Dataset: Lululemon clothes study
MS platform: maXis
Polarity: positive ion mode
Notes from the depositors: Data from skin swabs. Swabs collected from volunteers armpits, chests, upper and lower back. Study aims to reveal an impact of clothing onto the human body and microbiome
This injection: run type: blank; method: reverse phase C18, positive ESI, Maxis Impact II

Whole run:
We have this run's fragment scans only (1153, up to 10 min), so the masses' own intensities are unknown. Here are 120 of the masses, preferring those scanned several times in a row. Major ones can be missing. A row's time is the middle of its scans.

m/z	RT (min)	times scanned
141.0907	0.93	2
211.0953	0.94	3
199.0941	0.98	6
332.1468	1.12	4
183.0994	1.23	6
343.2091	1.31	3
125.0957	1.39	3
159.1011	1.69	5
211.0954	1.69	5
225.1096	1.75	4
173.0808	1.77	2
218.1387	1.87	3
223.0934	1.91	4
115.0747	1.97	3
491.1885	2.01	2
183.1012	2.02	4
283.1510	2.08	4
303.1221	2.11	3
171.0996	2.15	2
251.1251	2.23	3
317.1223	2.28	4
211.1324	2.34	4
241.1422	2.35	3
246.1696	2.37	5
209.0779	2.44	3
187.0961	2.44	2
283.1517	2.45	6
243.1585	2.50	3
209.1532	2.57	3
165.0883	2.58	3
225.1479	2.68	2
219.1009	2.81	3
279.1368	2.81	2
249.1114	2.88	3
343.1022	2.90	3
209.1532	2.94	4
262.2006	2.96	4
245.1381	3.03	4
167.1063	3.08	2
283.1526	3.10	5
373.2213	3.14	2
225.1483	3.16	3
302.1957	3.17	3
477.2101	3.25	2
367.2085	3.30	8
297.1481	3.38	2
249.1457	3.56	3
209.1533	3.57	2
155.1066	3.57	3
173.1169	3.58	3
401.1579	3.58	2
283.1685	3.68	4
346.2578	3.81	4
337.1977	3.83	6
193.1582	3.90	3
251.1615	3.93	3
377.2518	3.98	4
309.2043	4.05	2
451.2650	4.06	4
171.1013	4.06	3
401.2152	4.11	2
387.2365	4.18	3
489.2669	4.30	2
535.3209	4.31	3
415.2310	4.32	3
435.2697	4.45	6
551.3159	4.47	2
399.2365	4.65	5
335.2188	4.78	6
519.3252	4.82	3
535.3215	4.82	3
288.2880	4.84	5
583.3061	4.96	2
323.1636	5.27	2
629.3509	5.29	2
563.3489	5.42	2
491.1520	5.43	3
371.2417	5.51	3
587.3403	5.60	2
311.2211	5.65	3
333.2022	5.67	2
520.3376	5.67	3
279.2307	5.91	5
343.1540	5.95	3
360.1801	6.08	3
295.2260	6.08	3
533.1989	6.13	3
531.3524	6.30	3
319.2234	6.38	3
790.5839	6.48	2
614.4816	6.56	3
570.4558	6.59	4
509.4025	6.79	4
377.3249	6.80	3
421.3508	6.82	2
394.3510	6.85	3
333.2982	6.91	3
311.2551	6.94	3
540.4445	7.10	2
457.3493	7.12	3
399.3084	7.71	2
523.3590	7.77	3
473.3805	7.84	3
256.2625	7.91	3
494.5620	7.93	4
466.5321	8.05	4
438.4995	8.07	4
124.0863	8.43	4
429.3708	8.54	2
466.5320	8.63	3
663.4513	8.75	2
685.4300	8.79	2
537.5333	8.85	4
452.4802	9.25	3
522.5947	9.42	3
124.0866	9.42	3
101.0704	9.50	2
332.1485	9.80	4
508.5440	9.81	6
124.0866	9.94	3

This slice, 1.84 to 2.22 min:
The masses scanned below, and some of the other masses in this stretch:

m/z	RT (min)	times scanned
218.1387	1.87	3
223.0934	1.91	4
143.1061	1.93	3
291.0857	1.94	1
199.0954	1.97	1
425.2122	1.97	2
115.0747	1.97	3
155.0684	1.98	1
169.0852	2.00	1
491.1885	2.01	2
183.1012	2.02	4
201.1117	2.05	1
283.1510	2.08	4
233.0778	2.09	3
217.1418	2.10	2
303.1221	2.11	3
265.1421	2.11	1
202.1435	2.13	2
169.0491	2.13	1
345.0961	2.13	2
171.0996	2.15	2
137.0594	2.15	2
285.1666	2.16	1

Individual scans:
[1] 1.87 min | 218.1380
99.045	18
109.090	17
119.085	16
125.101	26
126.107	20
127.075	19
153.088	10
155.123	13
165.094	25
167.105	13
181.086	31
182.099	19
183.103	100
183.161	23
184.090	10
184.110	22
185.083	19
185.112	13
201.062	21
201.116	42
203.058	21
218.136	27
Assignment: Composition C10H20NO4+; not identified further. Much of the strong signal is not assigned to this ion.

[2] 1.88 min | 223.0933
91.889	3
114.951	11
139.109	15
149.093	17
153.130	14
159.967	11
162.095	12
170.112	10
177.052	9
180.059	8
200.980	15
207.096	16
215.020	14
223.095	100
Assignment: Tentative composition C10H16NaO4+. This scan alone may not settle the call.

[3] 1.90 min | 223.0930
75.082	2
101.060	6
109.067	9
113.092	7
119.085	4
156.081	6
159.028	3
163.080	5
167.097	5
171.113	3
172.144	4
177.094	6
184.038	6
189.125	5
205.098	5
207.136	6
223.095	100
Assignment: Tentative composition C10H16NaO4+. This scan alone may not settle the call.

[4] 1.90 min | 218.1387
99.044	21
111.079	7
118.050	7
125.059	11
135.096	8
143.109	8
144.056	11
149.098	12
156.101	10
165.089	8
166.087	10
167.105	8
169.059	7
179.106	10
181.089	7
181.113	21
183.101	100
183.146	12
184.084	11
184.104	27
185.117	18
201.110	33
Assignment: Tentative composition C10H20NO4+.
Peak formulas, by exact mass: m/z 99.044 C5H7O2+ loss of C5H13NO2; m/z 111.079 C7H11O+ loss of C3H9NO3; m/z 118.050 C4H8NO3+ loss of C6H12O; m/z 125.059 C7H9O2+; m/z 156.101 C8H14NO2+ loss of C2H6O2; m/z 165.089 C10H13O2+ loss of 2 H2O + NH3; m/z 166.087 C9H12NO2+; m/z 183.101 C10H15O3+ loss of H2O + NH3; m/z 201.110 C10H17O4+ loss of NH3

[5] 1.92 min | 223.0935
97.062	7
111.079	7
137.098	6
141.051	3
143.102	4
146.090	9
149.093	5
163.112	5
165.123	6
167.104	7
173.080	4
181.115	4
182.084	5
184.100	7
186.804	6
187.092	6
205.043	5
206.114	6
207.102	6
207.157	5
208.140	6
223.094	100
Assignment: Composition C10H16NaO4+; not identified further. This scan alone may not settle the call.

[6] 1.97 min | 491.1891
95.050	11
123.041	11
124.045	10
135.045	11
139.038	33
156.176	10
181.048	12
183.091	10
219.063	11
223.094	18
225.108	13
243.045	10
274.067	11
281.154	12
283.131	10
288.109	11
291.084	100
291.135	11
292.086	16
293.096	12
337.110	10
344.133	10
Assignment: Neutral losses: C8H13NO5 to 288.109. Small ions: 156.176 C10H22N+. Candidate ion formulas, none certain: C20H31N2O12+, score 0.13.

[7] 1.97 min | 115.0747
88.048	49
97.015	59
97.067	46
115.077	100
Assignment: Tentative composition C6H11O2+.

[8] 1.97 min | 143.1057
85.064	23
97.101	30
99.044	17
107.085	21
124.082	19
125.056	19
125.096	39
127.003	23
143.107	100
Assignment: Likely formula C8H14O2 ([M+H]+, ion C8H15O2+).
Candidates for C8H14O2 [M+H]+, with the chance of each: CCCC1CCCC(=O)O1: 20%; 2-hydroxy-2,5,5-trimethylcyclopentan-1-one, CC1(C)CCC(C)(O)C1=O: 4%; gamma-Octanolactone, CCCCC1CCC(=O)O1: 3%; 3,6-Octanedione, CCC(=O)CCC(=O)CC: 3%; not listed: 70%
Peak formulas, by exact mass: m/z 85.064 C5H9O+ loss of C3H6O; m/z 97.101 C7H13+ loss of CH2O2; m/z 99.044 C5H7O2+ loss of C3H8; m/z 107.085 C8H11+ loss of 2 H2O; m/z 125.096 C8H13O+ loss of H2O; m/z 143.107 C8H15O2+ precursor

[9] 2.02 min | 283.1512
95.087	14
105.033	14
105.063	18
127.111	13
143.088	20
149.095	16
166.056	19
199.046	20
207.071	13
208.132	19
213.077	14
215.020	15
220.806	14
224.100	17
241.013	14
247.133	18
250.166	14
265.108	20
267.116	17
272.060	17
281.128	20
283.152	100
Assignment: Tentative composition C15H23O5+. This scan alone may not settle the call. Much of the strong signal is not assigned to this ion.

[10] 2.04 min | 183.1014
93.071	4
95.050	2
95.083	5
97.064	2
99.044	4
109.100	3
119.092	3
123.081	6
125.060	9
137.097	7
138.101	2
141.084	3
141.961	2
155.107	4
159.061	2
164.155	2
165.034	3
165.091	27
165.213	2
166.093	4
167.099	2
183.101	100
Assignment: Likely formula C10H14O3 ([M+H]+, ion C10H15O3+).
Peak formulas, by exact mass: m/z 93.071 C7H9+ loss of C3H6O3; m/z 95.050 C6H7O+ loss of C4H8O2; m/z 97.064 C6H9O+ loss of C4H6O2; m/z 99.044 C5H7O2+ loss of C5H8O; m/z 109.100 C8H13+ loss of C2H2O3; m/z 123.081 C8H11O+ loss of C2H4O2; m/z 125.060 C7H9O2+ loss of C3H6O; m/z 137.097 C9H13O+ loss of CH2O2; m/z 155.107 C9H15O2+ loss of CO; m/z 165.091 C10H13O2+ loss of H2O; m/z 183.101 C10H15O3+ precursor

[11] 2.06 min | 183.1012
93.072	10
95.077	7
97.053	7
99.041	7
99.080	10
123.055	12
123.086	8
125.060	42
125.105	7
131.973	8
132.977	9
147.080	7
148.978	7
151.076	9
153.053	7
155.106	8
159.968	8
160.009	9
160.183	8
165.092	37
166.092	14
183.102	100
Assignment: Composition C10H15O3+; not identified further.

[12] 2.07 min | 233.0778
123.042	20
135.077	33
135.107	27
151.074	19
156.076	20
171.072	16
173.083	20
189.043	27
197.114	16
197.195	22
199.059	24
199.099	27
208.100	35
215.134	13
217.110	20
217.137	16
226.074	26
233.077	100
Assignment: Tentative composition C11H14NaO4+. Another ion of the same compound would help confirm this. Much of the strong signal is not assigned to this ion.

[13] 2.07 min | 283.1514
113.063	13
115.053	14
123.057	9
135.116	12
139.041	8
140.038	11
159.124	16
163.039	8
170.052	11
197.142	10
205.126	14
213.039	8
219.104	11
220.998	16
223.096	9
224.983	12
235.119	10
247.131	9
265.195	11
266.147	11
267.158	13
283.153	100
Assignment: Tentative composition C15H23O5+. This scan alone may not settle the call.

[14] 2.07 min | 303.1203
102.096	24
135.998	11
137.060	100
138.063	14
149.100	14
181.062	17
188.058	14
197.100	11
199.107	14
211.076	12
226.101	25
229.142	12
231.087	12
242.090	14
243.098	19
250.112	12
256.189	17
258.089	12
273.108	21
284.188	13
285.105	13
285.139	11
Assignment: Tentative composition C15H20NaO5+.
Peak formulas, by exact mass: m/z 137.060 C8H9O2+ loss of C7H11NaO3; m/z 181.062 C11H10NaO+ loss of C4H10O4; m/z 243.098 C13H16NaO3+ loss of C2H4O2; m/z 273.108 C14H18NaO4+ loss of CH2O

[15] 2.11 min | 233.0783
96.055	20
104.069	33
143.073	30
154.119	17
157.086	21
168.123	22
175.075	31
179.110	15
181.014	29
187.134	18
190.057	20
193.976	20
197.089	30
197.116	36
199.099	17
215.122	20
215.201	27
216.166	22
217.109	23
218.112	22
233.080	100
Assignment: Tentative composition C11H14NaO4+. Another ion of the same compound would help confirm this. Much of the strong signal is not assigned to this ion.

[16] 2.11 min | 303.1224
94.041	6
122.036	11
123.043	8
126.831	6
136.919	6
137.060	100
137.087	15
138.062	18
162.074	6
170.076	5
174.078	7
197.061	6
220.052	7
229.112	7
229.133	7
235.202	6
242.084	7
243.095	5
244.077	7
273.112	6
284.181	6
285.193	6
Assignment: Tentative composition C17H19O5+.
Peak formulas, by exact mass: m/z 123.043 C7H7O2+ loss of C10H12O3; m/z 137.060 C8H9O2+ loss of C9H10O3; m/z 197.061 C13H9O2+ loss of C4H10O3; m/z 273.112 C16H17O4+ loss of CH2O

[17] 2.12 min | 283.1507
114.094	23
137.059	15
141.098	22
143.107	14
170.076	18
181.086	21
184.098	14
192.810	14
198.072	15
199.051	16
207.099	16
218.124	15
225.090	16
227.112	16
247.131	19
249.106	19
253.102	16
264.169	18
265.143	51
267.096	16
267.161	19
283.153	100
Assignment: Tentative composition C15H23O5+. This scan alone may not settle the call. Much of the strong signal is not assigned to this ion.

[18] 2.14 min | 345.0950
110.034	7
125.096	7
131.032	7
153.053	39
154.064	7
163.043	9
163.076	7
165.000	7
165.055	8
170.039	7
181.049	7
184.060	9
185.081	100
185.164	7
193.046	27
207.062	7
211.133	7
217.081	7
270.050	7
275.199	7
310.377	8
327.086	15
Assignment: Neutral losses: H2O to 327.086. Candidate ion formulas, none certain: C14H21N2O4S2+, score 0.12.

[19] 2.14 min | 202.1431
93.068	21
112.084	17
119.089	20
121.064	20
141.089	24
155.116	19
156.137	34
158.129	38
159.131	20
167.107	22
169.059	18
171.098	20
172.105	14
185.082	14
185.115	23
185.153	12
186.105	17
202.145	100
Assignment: Tentative composition C10H20NO3+.

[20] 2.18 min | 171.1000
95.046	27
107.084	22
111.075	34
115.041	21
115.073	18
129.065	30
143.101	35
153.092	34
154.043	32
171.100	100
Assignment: Tentative composition C9H15O3+. This scan alone may not settle the call.

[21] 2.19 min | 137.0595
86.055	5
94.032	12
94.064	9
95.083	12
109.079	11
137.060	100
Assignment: Tentative composition C8H9O2+. This scan alone may not settle the call.

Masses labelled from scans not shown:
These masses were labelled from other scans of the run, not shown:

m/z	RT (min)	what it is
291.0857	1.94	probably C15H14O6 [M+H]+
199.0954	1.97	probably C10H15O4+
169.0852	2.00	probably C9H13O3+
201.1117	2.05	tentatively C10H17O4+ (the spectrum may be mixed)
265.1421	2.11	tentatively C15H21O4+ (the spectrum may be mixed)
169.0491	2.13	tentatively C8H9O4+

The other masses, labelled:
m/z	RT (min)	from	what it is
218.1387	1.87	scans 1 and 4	probably C10H20NO4+ (the spectrum may be mixed)
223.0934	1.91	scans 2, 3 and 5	tentatively C10H16NaO4+
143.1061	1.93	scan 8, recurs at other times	probably C8H14O2 [M+H]+ (perhaps background, or a peak's tail)
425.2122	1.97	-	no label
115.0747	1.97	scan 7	tentatively C6H11O2+
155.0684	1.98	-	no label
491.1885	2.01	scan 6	no label
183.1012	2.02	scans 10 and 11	probably C10H14O3 [M+H]+
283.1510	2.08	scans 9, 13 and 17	tentatively C15H23O5+ (the spectrum may be mixed)
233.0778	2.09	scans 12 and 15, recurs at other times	tentatively C11H14NaO4+ (the spectrum may be mixed) (perhaps background, or a peak's tail)
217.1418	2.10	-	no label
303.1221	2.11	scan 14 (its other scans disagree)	tentatively C15H20NaO5+
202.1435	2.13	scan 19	tentatively C10H20NO3+
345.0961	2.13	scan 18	no label
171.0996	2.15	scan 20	tentatively C9H15O3+
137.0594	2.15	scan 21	tentatively C8H9O2+
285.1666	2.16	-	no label